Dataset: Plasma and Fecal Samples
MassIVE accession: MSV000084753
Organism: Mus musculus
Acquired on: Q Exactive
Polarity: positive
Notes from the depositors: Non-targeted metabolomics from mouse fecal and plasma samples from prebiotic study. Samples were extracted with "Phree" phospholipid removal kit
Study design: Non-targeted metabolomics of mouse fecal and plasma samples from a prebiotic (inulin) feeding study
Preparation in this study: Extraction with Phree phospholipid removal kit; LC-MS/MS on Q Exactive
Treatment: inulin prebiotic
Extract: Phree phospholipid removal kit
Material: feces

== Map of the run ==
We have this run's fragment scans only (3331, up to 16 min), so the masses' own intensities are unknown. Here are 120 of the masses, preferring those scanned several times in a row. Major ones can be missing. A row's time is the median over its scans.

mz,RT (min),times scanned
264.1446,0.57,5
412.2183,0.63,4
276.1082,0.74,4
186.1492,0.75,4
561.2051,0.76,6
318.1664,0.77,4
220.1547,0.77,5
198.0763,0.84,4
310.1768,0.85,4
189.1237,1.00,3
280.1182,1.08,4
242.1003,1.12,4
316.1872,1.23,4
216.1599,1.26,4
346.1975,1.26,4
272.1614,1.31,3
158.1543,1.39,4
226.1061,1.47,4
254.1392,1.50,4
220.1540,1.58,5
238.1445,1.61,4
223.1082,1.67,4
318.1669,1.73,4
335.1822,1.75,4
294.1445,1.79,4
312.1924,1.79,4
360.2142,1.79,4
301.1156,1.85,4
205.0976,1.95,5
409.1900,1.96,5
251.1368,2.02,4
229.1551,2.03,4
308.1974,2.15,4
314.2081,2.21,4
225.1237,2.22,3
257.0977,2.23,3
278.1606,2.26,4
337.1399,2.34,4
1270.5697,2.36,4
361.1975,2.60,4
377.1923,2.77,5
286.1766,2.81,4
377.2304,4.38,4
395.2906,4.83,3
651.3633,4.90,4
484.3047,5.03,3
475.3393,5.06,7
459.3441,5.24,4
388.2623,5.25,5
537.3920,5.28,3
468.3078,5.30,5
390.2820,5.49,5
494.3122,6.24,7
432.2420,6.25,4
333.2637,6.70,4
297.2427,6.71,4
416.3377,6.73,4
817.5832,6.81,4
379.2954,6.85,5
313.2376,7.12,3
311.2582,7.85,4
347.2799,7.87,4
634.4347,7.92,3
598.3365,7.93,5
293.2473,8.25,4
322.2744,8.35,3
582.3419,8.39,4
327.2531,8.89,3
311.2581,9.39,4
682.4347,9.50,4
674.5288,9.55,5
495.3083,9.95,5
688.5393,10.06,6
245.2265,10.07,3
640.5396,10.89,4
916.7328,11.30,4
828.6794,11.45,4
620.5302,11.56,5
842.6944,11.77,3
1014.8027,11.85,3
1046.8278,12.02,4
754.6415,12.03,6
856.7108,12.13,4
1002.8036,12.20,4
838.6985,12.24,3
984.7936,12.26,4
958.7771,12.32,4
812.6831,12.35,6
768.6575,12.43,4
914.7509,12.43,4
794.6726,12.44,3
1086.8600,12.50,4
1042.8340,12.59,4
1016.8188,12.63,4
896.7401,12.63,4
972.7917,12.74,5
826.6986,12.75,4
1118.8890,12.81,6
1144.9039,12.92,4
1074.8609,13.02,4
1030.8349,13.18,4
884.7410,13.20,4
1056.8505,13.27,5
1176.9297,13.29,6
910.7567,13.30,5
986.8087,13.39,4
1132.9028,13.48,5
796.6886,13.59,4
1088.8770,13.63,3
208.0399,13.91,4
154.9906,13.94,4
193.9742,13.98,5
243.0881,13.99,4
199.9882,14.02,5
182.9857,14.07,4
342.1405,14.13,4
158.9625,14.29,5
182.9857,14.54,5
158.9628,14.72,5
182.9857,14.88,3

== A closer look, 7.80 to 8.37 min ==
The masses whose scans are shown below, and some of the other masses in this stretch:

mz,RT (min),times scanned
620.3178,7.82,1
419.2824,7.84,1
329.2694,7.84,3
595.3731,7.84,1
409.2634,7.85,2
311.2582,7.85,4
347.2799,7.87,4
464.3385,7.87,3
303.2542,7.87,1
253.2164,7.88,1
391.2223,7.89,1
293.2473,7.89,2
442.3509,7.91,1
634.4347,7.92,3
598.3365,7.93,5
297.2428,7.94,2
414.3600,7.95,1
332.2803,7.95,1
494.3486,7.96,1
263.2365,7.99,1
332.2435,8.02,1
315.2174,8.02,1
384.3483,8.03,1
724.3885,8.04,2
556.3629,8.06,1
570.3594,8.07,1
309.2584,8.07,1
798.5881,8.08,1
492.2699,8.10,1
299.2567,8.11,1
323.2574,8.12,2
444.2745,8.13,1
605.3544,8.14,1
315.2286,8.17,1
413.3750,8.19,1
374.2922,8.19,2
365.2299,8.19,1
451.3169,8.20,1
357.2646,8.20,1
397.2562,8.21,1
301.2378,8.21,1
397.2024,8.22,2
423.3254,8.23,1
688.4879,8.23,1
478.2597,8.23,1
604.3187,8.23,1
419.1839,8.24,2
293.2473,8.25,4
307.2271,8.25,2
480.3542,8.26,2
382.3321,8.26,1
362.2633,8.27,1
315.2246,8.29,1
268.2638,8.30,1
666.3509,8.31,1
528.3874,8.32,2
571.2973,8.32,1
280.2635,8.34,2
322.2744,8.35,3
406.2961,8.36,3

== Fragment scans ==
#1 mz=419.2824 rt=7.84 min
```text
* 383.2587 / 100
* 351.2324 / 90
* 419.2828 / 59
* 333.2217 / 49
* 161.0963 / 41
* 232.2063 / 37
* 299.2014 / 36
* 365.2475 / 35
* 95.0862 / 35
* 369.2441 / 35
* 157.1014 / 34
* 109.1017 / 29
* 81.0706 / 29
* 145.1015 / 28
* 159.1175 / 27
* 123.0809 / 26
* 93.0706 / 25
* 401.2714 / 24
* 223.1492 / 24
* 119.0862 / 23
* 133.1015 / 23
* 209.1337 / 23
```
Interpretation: Ion C25H39O5+, likely [M+H]+ of C25H38O5; structure open. Likely class: Steroids and steroid derivatives.
Annotated peaks: 419.2828 C25H39O5+ (precursor) | 401.2714 C25H37O4+ (loss of H2O) | 383.2587 C25H35O3+ (loss of 2 H2O) | 369.2441 C24H33O3+ | 365.2475 C25H33O2+ (loss of 3 H2O) | 351.2324 C24H31O2+ | 333.2217 C24H29O+ | 299.2014 C20H27O2+ (loss of C5H12O3) | 223.1492 C17H19+ | 209.1337 C16H17+ | 161.0963 C11H13O+ | 159.1175 C12H15+ | 157.1014 C12H13+ | 145.1015 C11H13+ | 133.1015 C10H13+ | 123.0809 C8H11O+ | 119.0862 C9H11+ | 109.1017 C8H13+ | 95.0862 C7H11+ | 93.0706 C7H9+ | 81.0706 C6H9+

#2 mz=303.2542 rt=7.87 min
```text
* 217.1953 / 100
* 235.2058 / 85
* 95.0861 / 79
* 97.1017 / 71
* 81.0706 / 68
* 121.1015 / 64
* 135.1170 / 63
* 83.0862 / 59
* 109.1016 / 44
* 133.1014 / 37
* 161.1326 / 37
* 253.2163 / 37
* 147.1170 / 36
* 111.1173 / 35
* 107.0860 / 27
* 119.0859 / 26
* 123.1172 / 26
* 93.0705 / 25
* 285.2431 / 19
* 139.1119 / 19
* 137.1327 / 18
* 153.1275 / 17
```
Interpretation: Ion C17H35O4+, likely [M+H]+ of C17H34O4; structure open. Likely class: Fatty Acyls.
Possible structures for C17H34O4 [M+H]+ (probability): 0.28 methyl 10,16-dihydroxyhexadecanoate, COC(=O)CCCCCCCCC(O)CCCCCCO | 0.14 methyl 9,16-dihydroxyhexadecanoate, COC(=O)CCCCCCCC(O)CCCCCCCO | 0.04 methyl 7,16-dihydroxyhexadecanoate, COC(=O)CCCCCC(O)CCCCCCCCCO | 0.03 methyl 8,16-dihydroxyhexadecanoate, COC(=O)CCCCCCC(O)CCCCCCCCO | 0.51 none of these
Annotated peaks: 285.2431 C17H33O3+ (loss of H2O) | 253.2163 C16H29O2+ | 235.2058 C16H27O+ | 217.1953 C16H25+ | 161.1326 C12H17+ | 153.1275 C10H17O+ | 147.1170 C11H15+ | 139.1119 C9H15O+ | 137.1327 C10H17+ | 135.1170 C10H15+ | 133.1014 C10H13+ | 123.1172 C9H15+ | 121.1015 C9H13+ | 119.0859 C9H11+ | 111.1173 C8H15+ (loss of C9H20O4) | 109.1016 C8H13+ | 107.0860 C8H11+ | 97.1017 C7H13+ | 95.0861 C7H11+ | 93.0705 C7H9+ | 83.0862 C6H11+ | 81.0706 C6H9+

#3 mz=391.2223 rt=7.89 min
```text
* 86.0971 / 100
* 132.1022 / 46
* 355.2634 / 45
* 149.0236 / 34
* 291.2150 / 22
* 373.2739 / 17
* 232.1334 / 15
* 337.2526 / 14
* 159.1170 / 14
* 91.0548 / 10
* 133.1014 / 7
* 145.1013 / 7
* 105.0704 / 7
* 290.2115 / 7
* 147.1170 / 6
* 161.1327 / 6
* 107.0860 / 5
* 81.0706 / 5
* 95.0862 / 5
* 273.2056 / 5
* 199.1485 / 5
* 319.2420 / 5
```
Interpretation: Fragments with one fitting formula: 161.1327 C12H17+, 159.1170 C12H15+, 147.1170 C11H15+, 145.1013 C11H13+, 133.1014 C10H13+, 107.0860 C8H11+, 105.0704 C8H9+, 91.0548 C7H7+, 86.0971 C5H12N+, 81.0706 C6H9+.

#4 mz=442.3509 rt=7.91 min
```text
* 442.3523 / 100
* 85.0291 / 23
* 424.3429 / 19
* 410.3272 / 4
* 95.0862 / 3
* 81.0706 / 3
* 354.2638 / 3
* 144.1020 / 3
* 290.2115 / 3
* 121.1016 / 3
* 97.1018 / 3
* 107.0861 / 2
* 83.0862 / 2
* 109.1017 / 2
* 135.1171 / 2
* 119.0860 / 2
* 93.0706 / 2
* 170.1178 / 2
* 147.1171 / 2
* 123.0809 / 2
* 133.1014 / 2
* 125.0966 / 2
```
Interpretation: Level 3: CAR 18:1;O | C25H47NO5 | [M+H]+.
Annotated peaks: 442.3523 C25H48NO5+ (precursor) | 424.3429 C25H46NO4+ (loss of H2O) | 410.3272 C24H44NO4+ (loss of CH4O) | 354.2638 C20H36NO4+ (loss of C5H12O) | 170.1178 C9H16NO2+ | 147.1171 C11H15+ | 144.1020 C7H14NO2+ | 135.1171 C10H15+ | 133.1014 C10H13+ | 125.0966 C8H13O+ | 123.0809 C8H11O+ | 121.1016 C9H13+ | 119.0860 C9H11+ | 109.1017 C8H13+ | 107.0861 C8H11+ | 97.1018 C7H13+ | 95.0862 C7H11+ | 93.0706 C7H9+ | 85.0291 C4H5O2+ | 83.0862 C6H11+ | 81.0706 C6H9+

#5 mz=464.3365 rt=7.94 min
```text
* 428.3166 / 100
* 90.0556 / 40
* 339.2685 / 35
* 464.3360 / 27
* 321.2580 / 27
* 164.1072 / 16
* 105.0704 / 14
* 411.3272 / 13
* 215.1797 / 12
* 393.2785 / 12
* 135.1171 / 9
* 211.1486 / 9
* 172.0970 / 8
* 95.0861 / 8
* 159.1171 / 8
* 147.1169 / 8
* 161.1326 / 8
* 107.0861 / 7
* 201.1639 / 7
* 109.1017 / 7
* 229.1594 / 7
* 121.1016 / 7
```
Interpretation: C27H45NO5, seen as [M+H]+. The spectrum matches Ala-DCA, CC12C(O)CC3C(CCC4CC(O)CCC43C)C1CCC2C(C)CCC(=O)NC(C)C(=O)O (MSI level 2). Ambiguous: Ala-HDCA (CC(NC(=O)CCC(C)C1CCC2C3CC(O)C4CC(O)CCC4(C)C3CCC12C)C(=O)O) fits too.
Annotated peaks: 464.3360 C27H46NO5+ (precursor) | 428.3166 C27H42NO3+ (loss of 2 H2O) | 339.2685 C24H35O+ | 321.2580 C24H33+ | 229.1594 C16H21O+ | 215.1797 C16H23+ | 211.1486 C16H19+ | 201.1639 C15H21+ | 172.0970 C8H14NO3+ | 161.1326 C12H17+ | 159.1171 C12H15+ | 147.1169 C11H15+ | 135.1171 C10H15+ | 121.1016 C9H13+ | 109.1017 C8H13+ | 107.0861 C8H11+ | 105.0704 C8H9+ | 95.0861 C7H11+ | 90.0556 C3H8NO2+

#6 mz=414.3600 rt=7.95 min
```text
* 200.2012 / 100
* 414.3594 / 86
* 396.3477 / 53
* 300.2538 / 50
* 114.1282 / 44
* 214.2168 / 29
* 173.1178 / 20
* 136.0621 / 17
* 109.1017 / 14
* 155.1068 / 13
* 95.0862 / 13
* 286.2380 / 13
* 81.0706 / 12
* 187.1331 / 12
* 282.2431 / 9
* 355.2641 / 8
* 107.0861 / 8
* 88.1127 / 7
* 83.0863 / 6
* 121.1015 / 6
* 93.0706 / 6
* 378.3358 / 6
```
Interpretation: Composition C24H48NO4+; not identified further.
Annotated peaks: 414.3594 C24H48NO4+ (precursor) | 396.3477 C24H46NO3+ (loss of H2O) | 378.3358 C24H44NO2+ (loss of 2 H2O) | 300.2538 C17H34NO3+ (loss of C7H14O) | 286.2380 C16H32NO3+ (loss of C8H16O) | 282.2431 C17H32NO2+ (loss of C7H16O2) | 214.2168 C13H28NO+ | 200.2012 C12H26NO+ | 187.1331 C10H19O3+ | 173.1178 C9H17O3+ | 155.1068 C9H15O2+ | 121.1015 C9H13+ | 114.1282 C7H16N+ | 109.1017 C8H13+ | 107.0861 C8H11+ | 95.0862 C7H11+ | 93.0706 C7H9+ | 88.1127 C5H14N+ | 83.0863 C6H11+ | 81.0706 C6H9+

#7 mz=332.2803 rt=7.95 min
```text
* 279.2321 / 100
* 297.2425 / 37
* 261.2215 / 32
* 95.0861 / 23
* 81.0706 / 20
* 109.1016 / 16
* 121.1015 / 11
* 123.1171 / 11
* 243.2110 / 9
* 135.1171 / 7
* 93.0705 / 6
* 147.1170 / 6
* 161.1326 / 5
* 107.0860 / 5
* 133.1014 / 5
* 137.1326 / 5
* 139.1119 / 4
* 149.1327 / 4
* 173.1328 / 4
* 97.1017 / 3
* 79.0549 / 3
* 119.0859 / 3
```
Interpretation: Ion C18H38NO4+, likely [M+NH4]+ of C18H34O4; structure open.
Annotated peaks: 297.2425 C18H33O3+ (loss of H2O + NH3) | 279.2321 C18H31O2+ (loss of 2 H2O + NH3) | 261.2215 C18H29O+ | 243.2110 C18H27+ | 161.1326 C12H17+ | 147.1170 C11H15+ | 137.1326 C10H17+ | 135.1171 C10H15+ | 133.1014 C10H13+ | 123.1171 C9H15+ | 121.1015 C9H13+ | 109.1016 C8H13+ | 107.0860 C8H11+ | 95.0861 C7H11+ | 93.0705 C7H9+ | 81.0706 C6H9+

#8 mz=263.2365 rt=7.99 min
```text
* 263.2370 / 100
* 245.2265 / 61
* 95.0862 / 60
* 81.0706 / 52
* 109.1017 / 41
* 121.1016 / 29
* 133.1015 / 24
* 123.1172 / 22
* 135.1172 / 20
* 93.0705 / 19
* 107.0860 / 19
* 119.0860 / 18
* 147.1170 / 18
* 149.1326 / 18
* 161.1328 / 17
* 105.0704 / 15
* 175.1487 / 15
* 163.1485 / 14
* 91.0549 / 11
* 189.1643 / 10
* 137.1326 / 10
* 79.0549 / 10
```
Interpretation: Composition C18H31O+; not identified further. Likely class: Fatty Acyls.
Annotated peaks: 263.2370 C18H31O+ (precursor) | 245.2265 C18H29+ (loss of H2O) | 189.1643 C14H21+ (loss of C4H10O) | 175.1487 C13H19+ (loss of C5H12O) | 163.1485 C12H19+ (loss of C6H12O) | 161.1328 C12H17+ (loss of C6H14O) | 149.1326 C11H17+ (loss of C7H14O) | 147.1170 C11H15+ (loss of C7H16O) | 137.1326 C10H17+ (loss of C8H14O) | 135.1172 C10H15+ (loss of C8H16O) | 133.1015 C10H13+ (loss of C8H18O) | 123.1172 C9H15+ (loss of C9H16O) | 121.1016 C9H13+ (loss of C9H18O) | 119.0860 C9H11+ (loss of C9H20O) | 109.1017 C8H13+ (loss of C10H18O) | 107.0860 C8H11+ (loss of C10H20O) | 105.0704 C8H9+ (loss of C10H22O) | 95.0862 C7H11+ (loss of C11H20O) | 93.0705 C7H9+ (loss of C11H22O) | 91.0549 C7H7+ (loss of C11H24O) | 81.0706 C6H9+ (loss of C12H22O) | 79.0549 C6H7+ (loss of C12H24O)

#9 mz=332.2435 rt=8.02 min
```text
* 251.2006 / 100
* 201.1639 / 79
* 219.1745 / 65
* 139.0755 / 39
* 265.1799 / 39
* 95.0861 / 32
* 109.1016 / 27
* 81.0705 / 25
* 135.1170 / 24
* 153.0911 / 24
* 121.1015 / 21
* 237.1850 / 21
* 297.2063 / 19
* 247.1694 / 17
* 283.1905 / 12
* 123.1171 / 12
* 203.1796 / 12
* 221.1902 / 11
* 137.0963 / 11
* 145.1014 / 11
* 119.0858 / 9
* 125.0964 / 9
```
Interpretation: Composition C17H34NO5+; not identified further.
Annotated peaks: 297.2063 C17H29O4+ (loss of H2O + NH3) | 283.1905 C16H27O4+ | 265.1799 C16H25O3+ | 251.2006 C16H27O2+ | 247.1694 C16H23O2+ | 237.1850 C15H25O2+ | 221.1902 C15H25O+ | 219.1745 C15H23O+ | 203.1796 C15H23+ | 201.1639 C15H21+ | 153.0911 C9H13O2+ | 145.1014 C11H13+ | 139.0755 C8H11O2+ | 137.0963 C9H13O+ | 135.1170 C10H15+ | 125.0964 C8H13O+ | 123.1171 C9H15+ | 121.1015 C9H13+ | 119.0858 C9H11+ | 109.1016 C8H13+ | 95.0861 C7H11+ | 81.0705 C6H9+

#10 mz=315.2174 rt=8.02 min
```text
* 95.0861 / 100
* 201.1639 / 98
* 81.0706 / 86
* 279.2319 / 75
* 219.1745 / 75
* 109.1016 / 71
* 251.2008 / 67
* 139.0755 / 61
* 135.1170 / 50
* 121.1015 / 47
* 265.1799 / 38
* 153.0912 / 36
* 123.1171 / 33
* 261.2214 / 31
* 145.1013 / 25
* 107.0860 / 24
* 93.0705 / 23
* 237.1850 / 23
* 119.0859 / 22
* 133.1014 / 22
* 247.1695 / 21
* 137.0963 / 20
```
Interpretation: Ion C17H31O5+, likely [M+H]+ of C17H30O5; structure open.
Annotated peaks: 265.1799 C16H25O3+ | 251.2008 C16H27O2+ (loss of CH2O2 + H2O) | 247.1695 C16H23O2+ | 237.1850 C15H25O2+ (loss of C2H6O3) | 219.1745 C15H23O+ | 201.1639 C15H21+ | 153.0912 C9H13O2+ (loss of C8H18O3) | 145.1013 C11H13+ | 139.0755 C8H11O2+ (loss of C9H20O3) | 137.0963 C9H13O+ (loss of C8H18O4) | 135.1170 C10H15+ (loss of C7H16O5) | 133.1014 C10H13+ | 123.1171 C9H15+ (loss of C8H16O5) | 121.1015 C9H13+ (loss of C8H18O5) | 119.0859 C9H11+ | 109.1016 C8H13+ | 107.0860 C8H11+ | 95.0861 C7H11+ | 93.0705 C7H9+ | 81.0706 C6H9+

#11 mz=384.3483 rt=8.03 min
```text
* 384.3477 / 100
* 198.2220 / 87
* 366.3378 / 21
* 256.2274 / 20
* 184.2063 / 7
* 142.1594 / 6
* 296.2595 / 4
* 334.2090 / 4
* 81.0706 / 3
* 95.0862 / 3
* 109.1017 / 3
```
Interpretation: Composition C23H46NO3+; not identified further.
Annotated peaks: 384.3477 C23H46NO3+ (precursor) | 366.3378 C23H44NO2+ (loss of H2O) | 296.2595 C18H34NO2+ (loss of C5H12O) | 256.2274 C15H30NO2+ (loss of C8H16O) | 198.2220 C13H28N+ (loss of C10H18O3) | 184.2063 C12H26N+ | 142.1594 C9H20N+

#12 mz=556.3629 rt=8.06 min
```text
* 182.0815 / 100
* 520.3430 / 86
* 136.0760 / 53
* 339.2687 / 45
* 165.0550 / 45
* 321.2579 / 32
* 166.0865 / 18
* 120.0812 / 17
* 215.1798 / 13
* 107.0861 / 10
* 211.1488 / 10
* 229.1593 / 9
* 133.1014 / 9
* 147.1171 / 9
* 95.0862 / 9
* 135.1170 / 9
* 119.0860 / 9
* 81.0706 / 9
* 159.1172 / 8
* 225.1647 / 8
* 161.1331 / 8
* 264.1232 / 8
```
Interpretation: [M+H]+ of Tyr-DCA (C33H49NO6); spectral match. CC(CCC(=O)NC(Cc1ccc(O)cc1)C(=O)O)C1CCC2C3CCC4CC(O)CCC4(C)C3CC(O)C12C Alternative with the same formula: Tyr-CDCA (CC(CCC(=O)NC(Cc1ccc(O)cc1)C(=O)O)C1CCC2C3C(O)CC4CC(O)CCC4(C)C3CCC12C).
Annotated peaks: 520.3430 C33H46NO4+ (loss of 2 H2O) | 339.2687 C24H35O+ | 321.2579 C24H33+ | 264.1232 C14H18NO4+ | 229.1593 C16H21O+ | 225.1647 C17H21+ | 215.1798 C16H23+ | 211.1488 C16H19+ | 182.0815 C9H12NO3+ | 165.0550 C9H9O3+ | 161.1331 C12H17+ | 159.1172 C12H15+ | 147.1171 C11H15+ | 136.0760 C8H10NO+ | 135.1170 C10H15+ | 133.1014 C10H13+ | 119.0860 C9H11+ | 107.0861 C8H11+ | 95.0862 C7H11+ | 81.0706 C6H9+

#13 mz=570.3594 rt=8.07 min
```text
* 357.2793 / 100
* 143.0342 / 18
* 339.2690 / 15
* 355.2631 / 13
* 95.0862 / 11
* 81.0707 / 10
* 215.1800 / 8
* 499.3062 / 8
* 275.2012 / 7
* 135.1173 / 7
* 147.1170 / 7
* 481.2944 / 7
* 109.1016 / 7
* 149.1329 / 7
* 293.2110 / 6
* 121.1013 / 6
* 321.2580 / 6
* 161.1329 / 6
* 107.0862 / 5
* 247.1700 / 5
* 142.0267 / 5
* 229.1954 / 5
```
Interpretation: Tentative formulas, best first: C37H48NO4+ 0.50. Assuming C37H48NO4+: fragments: 357.2793 C24H37O2+, 355.2631 C24H35O2+, 339.2690 C24H35O+, 321.2580 C24H33+, 293.2110 C18H29O3+, 275.2012 C18H27O2+, 247.1700 C16H23O2+, 229.1954 C17H25+, 215.1800 C16H23+, 161.1329 C12H17+, 149.1329 C11H17+, 147.1170 C11H15+, 143.0342 C6H7O4+, 135.1173 C10H15+, 121.1013 C9H13+, 109.1016 C8H13+, 107.0862 C8H11+, 95.0862 C7H11+, 81.0707 C6H9+.

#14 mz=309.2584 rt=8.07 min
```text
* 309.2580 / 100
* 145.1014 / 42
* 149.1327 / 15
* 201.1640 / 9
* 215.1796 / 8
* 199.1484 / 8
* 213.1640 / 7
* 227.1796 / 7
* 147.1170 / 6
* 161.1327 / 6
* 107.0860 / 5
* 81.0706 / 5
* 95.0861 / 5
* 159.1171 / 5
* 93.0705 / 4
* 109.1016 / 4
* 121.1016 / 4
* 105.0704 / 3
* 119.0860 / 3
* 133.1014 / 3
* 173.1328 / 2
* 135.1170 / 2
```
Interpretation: Composition C23H33+; not identified further. May be an in-source fragment.
Annotated peaks: 309.2580 C23H33+ (precursor) | 227.1796 C17H23+ (loss of C6H10) | 215.1796 C16H23+ (loss of C7H10) | 213.1640 C16H21+ (loss of C7H12) | 201.1640 C15H21+ (loss of C8H12) | 199.1484 C15H19+ (loss of C8H14) | 173.1328 C13H17+ (loss of C10H16) | 161.1327 C12H17+ (loss of C11H16) | 159.1171 C12H15+ (loss of C11H18) | 149.1327 C11H17+ (loss of C12H16) | 147.1170 C11H15+ (loss of C12H18) | 145.1014 C11H13+ (loss of C12H20) | 135.1170 C10H15+ (loss of C13H18) | 133.1014 C10H13+ (loss of C13H20) | 121.1016 C9H13+ (loss of C14H20) | 119.0860 C9H11+ (loss of C14H22) | 109.1016 C8H13+ | 107.0860 C8H11+ | 105.0704 C8H9+ | 95.0861 C7H11+ | 93.0705 C7H9+ | 81.0706 C6H9+

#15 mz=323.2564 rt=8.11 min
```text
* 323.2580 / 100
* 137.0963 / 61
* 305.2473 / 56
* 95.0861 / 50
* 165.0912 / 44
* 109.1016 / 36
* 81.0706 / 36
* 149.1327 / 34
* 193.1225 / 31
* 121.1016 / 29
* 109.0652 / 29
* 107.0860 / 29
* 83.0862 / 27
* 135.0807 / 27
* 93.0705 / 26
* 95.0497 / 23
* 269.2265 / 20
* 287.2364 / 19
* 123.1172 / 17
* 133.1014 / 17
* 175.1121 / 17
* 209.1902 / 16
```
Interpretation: Composition C20H35O3+; not identified further.
Annotated peaks: 323.2580 C20H35O3+ (precursor) | 305.2473 C20H33O2+ (loss of H2O) | 287.2364 C20H31O+ (loss of 2 H2O) | 269.2265 C20H29+ (loss of 3 H2O) | 209.1902 C14H25O+ (loss of C6H10O2) | 193.1225 C12H17O2+ (loss of C8H18O) | 175.1121 C12H15O+ | 165.0912 C10H13O2+ (loss of C10H22O) | 149.1327 C11H17+ (loss of C9H18O3) | 137.0963 C9H13O+ (loss of C11H22O2) | 135.0807 C9H11O+ (loss of C11H24O2) | 133.1014 C10H13+ (loss of C10H22O3) | 123.1172 C9H15+ | 121.1016 C9H13+ | 109.1016 C8H13+ | 109.0652 C7H9O+ | 107.0860 C8H11+ | 95.0861 C7H11+ | 95.0497 C6H7O+ | 93.0705 C7H9+ | 83.0862 C6H11+ | 81.0706 C6H9+

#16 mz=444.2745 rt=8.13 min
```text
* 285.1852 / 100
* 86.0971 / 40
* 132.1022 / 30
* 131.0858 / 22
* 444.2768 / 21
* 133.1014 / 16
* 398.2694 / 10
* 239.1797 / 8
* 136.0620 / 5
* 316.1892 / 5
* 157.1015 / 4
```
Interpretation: Ion C26H38NO5+, likely [M+H]+ of C26H37NO5; structure open. Likely class: Prenol lipids.
Possible structures for C26H37NO5 [M+H]+ (probability): 0.10 CCC(C)C(NC(=O)C(C)c1ccc2c(c1)CCC1C(C)(C(=O)O)CCCC21C)C(=O)O (in silico) | 0.90 none of these
Annotated peaks: 444.2768 C26H38NO5+ (precursor) | 398.2694 C25H36NO3+ (loss of CH2O2) | 285.1852 C19H25O2+ (loss of C7H13NO3) | 239.1797 C18H23+ | 133.1014 C10H13+ | 132.1022 C6H14NO2+ | 131.0858 C10H11+ | 86.0971 C5H12N+

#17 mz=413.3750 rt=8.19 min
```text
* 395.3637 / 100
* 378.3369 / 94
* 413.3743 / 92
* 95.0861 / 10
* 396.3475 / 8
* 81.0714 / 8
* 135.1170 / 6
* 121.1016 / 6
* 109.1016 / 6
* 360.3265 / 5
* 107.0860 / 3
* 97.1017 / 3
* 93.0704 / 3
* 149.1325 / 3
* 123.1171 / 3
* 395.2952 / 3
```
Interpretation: Ion C24H49N2O3+, likely [M+H]+ of C24H48N2O3; structure open.
Annotated peaks: 413.3743 C24H49N2O3+ (precursor) | 396.3475 C24H46NO3+ (loss of NH3) | 395.3637 C24H47N2O2+ (loss of H2O) | 378.3369 C24H44NO2+ (loss of H2O + NH3) | 360.3265 C24H42NO+ (loss of 2 H2O + NH3) | 135.1170 C10H15+ | 121.1016 C9H13+ | 109.1016 C8H13+ | 95.0861 C7H11+

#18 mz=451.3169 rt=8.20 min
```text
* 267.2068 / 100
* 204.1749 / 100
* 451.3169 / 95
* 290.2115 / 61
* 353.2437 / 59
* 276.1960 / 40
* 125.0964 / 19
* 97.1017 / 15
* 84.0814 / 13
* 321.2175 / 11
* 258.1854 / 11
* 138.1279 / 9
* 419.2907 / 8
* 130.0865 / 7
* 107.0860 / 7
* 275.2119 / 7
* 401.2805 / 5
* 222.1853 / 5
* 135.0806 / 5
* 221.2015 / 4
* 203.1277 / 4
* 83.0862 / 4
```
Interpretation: Ion C25H43N2O5+, likely [M+H]+ of C25H42N2O5; structure open.
Annotated peaks: 451.3169 C25H43N2O5+ (precursor) | 419.2907 C24H39N2O4+ (loss of CH4O) | 401.2805 C24H37N2O3+ | 353.2437 C19H33N2O4+ (loss of C6H10O) | 321.2175 C18H29N2O3+ (loss of C7H14O2) | 290.2115 C18H28NO2+ (loss of C7H15NO3) | 276.1960 C17H26NO2+ (loss of C8H17NO3) | 275.2119 C17H27N2O+ (loss of C8H16O4) | 267.2068 C15H27N2O2+ (loss of C10H16O3) | 258.1854 C17H24NO+ (loss of C8H19NO4) | 222.1853 C14H24NO+ | 221.2015 C14H25N2+ | 204.1749 C14H22N+ | 203.1277 C10H19O4+ | 138.1279 C9H16N+ | 135.0806 C9H11O+ | 130.0865 C6H12NO2+ | 125.0964 C8H13O+ | 107.0860 C8H11+ | 97.1017 C7H13+ | 84.0814 C5H10N+

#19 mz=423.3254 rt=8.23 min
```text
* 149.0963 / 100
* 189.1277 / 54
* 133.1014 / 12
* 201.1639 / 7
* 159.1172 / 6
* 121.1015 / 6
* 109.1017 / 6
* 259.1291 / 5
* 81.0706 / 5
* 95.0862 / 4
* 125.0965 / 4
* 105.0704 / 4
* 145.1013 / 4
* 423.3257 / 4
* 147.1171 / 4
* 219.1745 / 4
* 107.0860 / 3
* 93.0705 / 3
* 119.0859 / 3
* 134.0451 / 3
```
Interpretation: Composition C29H43O2+; not identified further. Likely class: Prenol lipids.
Annotated peaks: 423.3257 C29H43O2+ (precursor) | 201.1639 C15H21+ | 189.1277 C13H17O+ | 159.1172 C12H15+ | 149.0963 C10H13O+ | 133.1014 C10H13+ | 125.0965 C8H13O+ | 121.1015 C9H13+ | 109.1017 C8H13+ | 95.0862 C7H11+ | 81.0706 C6H9+

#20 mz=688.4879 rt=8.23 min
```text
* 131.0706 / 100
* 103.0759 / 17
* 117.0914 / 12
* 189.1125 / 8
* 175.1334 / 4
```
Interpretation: Ion C33H70NO13+, likely [M+NH4]+ of C33H66O13; structure open.
Possible structures for C33H66O13 [M+NH4]+ (probability): 0.12 CC(O)COC(C)COC(C)COC(C)COC(C)COC(C)COC(C)COC(C)COC(C)COC(C)COC(C)C(=O)O (in silico) | 0.06 CC(O)COC(C)COC(C)COC(C)COC(C)COC(C)COC(C)COC(C)COC(C)COC(C)COCCC(=O)O | 0.82 none of these
Annotated peaks: 189.1125 C9H17O4+ | 175.1334 C9H19O3+ | 131.0706 C6H11O3+ | 117.0914 C6H13O2+ | 103.0759 C5H11O2+

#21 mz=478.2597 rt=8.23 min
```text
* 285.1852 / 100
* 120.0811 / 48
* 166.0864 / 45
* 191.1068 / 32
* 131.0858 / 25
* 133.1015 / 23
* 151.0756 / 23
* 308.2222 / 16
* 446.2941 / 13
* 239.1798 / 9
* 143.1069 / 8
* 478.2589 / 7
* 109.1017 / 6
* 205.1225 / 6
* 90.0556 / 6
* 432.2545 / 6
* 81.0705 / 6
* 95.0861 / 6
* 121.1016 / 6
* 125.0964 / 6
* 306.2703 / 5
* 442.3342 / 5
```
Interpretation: Ion C29H36NO5+, likely [M+H]+ of C29H35NO5; structure open.
Annotated peaks: 478.2589 C29H36NO5+ (precursor) | 432.2545 C28H34NO3+ (loss of CH2O2) | 308.2222 C18H30NO3+ (loss of C11H6O2) | 285.1852 C19H25O2+ (loss of C10H11NO3) | 239.1798 C18H23+ | 205.1225 C13H17O2+ | 191.1068 C12H15O2+ | 166.0864 C9H12NO2+ | 151.0756 C9H11O2+ | 143.1069 C8H15O2+ | 133.1015 C10H13+ | 131.0858 C10H11+ | 125.0964 C8H13O+ | 121.1016 C9H13+ | 120.0811 C8H10N+ | 109.1017 C8H13+ | 95.0861 C7H11+ | 90.0556 C3H8NO2+ | 81.0705 C6H9+

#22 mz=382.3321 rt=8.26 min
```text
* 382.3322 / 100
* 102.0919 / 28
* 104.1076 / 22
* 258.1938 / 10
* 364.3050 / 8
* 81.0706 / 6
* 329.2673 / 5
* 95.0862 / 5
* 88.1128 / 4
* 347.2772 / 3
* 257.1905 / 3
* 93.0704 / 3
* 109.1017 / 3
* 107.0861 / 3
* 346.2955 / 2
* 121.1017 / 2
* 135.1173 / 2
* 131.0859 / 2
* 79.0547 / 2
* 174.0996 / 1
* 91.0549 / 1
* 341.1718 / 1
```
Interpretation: Fragments with one fitting formula: 135.1173 C10H15+, 131.0859 C10H11+, 121.1017 C9H13+, 109.1017 C8H13+, 107.0861 C8H11+, 104.1076 C5H14NO+, 102.0919 C5H12NO+, 95.0862 C7H11+, 93.0704 C7H9+, 91.0549 C7H7+, 88.1128 C5H14N+, 81.0706 C6H9+, 79.0547 C6H7+.

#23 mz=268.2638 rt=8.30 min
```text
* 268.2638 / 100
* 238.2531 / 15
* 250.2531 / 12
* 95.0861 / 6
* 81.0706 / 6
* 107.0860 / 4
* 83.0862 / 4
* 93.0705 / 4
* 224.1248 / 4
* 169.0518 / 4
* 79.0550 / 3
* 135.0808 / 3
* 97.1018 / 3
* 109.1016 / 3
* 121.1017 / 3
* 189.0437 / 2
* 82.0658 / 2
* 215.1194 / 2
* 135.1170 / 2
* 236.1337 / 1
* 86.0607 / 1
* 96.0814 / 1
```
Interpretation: Composition C17H34NO+; not identified further.
Annotated peaks: 268.2638 C17H34NO+ (precursor) | 250.2531 C17H32N+ (loss of H2O) | 238.2531 C16H32N+ (loss of CH2O) | 135.1170 C10H15+ | 121.1017 C9H13+ | 109.1016 C8H13+ (loss of C9H21NO) | 107.0860 C8H11+ | 97.1018 C7H13+ (loss of C10H21NO) | 96.0814 C6H10N+ (loss of C11H24O) | 95.0861 C7H11+ (loss of C10H23NO) | 93.0705 C7H9+ | 86.0607 C4H8NO+ (loss of C13H26) | 83.0862 C6H11+ (loss of C11H23NO) | 82.0658 C5H8N+ (loss of C12H26O) | 81.0706 C6H9+ (loss of C11H25NO) | 79.0550 C6H7+

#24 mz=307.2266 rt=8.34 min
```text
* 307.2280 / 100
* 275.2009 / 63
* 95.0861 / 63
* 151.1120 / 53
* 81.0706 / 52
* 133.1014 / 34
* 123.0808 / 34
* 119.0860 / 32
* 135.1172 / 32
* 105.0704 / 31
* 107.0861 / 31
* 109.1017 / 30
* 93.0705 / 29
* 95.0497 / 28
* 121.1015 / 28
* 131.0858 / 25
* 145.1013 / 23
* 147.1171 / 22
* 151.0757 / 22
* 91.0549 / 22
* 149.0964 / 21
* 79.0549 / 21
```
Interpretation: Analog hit: FA 18:3;O2 | [M+H-H2O]+ | delta +14.0157 | +CH2. That gives C19H31O3+. Suggests one more CH2 (methylated form or homolog). Treat the relationship as a lead only.
Annotated peaks: 307.2280 C19H31O3+ (precursor) | 275.2009 C18H27O2+ (loss of CH4O) | 151.1120 C10H15O+ (loss of C9H16O2) | 149.0964 C10H13O+ (loss of C9H18O2) | 147.1171 C11H15+ (loss of C8H16O3) | 145.1013 C11H13+ (loss of C8H18O3) | 135.1172 C10H15+ (loss of C9H16O3) | 133.1014 C10H13+ (loss of C9H18O3) | 131.0858 C10H11+ (loss of C9H20O3) | 123.0808 C8H11O+ (loss of C11H20O2) | 121.1015 C9H13+ (loss of C10H18O3) | 119.0860 C9H11+ (loss of C10H20O3) | 109.1017 C8H13+ (loss of C11H18O3) | 107.0861 C8H11+ | 105.0704 C8H9+ | 95.0861 C7H11+ | 95.0497 C6H7O+ | 93.0705 C7H9+ | 91.0549 C7H7+ | 81.0706 C6H9+ | 79.0549 C6H7+

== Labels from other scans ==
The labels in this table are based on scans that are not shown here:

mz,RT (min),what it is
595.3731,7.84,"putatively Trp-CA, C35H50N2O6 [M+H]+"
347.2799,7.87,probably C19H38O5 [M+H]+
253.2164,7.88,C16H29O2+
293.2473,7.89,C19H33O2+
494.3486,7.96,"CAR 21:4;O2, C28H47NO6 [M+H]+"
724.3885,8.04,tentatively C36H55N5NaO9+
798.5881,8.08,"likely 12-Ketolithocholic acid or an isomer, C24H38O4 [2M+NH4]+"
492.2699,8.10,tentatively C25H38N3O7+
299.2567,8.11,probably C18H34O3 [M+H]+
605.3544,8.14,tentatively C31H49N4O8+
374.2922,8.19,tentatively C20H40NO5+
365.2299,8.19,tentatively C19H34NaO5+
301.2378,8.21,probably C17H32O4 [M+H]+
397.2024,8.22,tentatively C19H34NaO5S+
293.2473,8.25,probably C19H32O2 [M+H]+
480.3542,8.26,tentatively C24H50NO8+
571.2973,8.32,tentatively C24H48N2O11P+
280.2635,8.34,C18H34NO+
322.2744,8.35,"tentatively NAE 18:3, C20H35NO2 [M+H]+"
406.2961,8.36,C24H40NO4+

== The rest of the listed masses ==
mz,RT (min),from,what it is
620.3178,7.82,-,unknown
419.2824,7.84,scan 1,probably C25H38O5 [M+H]+
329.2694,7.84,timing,probably [M+H-H2O]+ of the molecule that gives 347.2799 (C19H38O5)
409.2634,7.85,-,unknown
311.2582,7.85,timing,probably [M+H-2H2O]+ of the molecule that gives 347.2799 (C19H38O5)
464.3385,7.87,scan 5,"putatively Ala-DCA or an isomer, C27H45NO5 [M+H]+"
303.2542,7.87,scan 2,probably C17H34O4 [M+H]+
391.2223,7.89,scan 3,unknown
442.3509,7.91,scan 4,"CAR 18:1;O, C25H47NO5 [M+H]+"
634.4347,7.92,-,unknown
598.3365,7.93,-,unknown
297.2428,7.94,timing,probably [M+H-H2O]+ of the molecule that gives 332.2803 (C18H34O4)
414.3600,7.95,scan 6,C24H48NO4+
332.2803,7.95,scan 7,probably C18H34O4 [M+NH4]+
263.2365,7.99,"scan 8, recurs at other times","C18H31O+ (perhaps background, or a peak's tail)"
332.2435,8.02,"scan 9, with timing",probably [M+NH4]+ of the molecule that gives 315.2174 (C17H30O5)
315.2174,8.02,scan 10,probably C17H30O5 [M+H]+
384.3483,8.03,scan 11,C23H46NO3+
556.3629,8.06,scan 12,"putatively Tyr-DCA or an isomer, C33H49NO6 [M+H]+"
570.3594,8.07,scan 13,unknown
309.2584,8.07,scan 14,probably C23H33+
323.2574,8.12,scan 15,C20H35O3+
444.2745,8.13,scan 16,probably C26H37NO5 [M+H]+
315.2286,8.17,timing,probably [M+Na]+ of the molecule that gives 293.2473 (C19H32O2)
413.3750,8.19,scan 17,probably C24H48N2O3 [M+H]+
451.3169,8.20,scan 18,probably C25H42N2O5 [M+H]+
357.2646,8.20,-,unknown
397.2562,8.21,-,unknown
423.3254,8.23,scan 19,C29H43O2+
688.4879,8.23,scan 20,probably C33H66O13 [M+NH4]+
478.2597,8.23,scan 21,probably C29H35NO5 [M+H]+
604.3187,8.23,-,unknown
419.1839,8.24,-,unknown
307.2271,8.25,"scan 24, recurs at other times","C19H31O3+ (perhaps background, or a peak's tail)"
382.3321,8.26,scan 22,unknown
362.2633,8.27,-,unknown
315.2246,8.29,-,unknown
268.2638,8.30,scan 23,C17H34NO+
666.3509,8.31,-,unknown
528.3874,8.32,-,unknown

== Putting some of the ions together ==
- At 7.87 min, 3 masses probably come from one molecule, C19H38O5: 347.2799 [M+H]+, 329.2694 [M+H-H2O]+ and 311.2582 [M+H-2H2O]+.
- At 7.95 min, 2 masses probably come from one molecule, C18H34O4: 332.2803 [M+NH4]+ and 297.2428 [M+H-H2O]+.
- At 8.02 min, 2 masses probably come from one molecule, C17H30O5: 315.2174 [M+H]+ and 332.2435 [M+NH4]+.
- At 8.25 min, 2 masses probably come from one molecule, C19H32O2: 293.2473 [M+H]+ and 315.2286 [M+Na]+.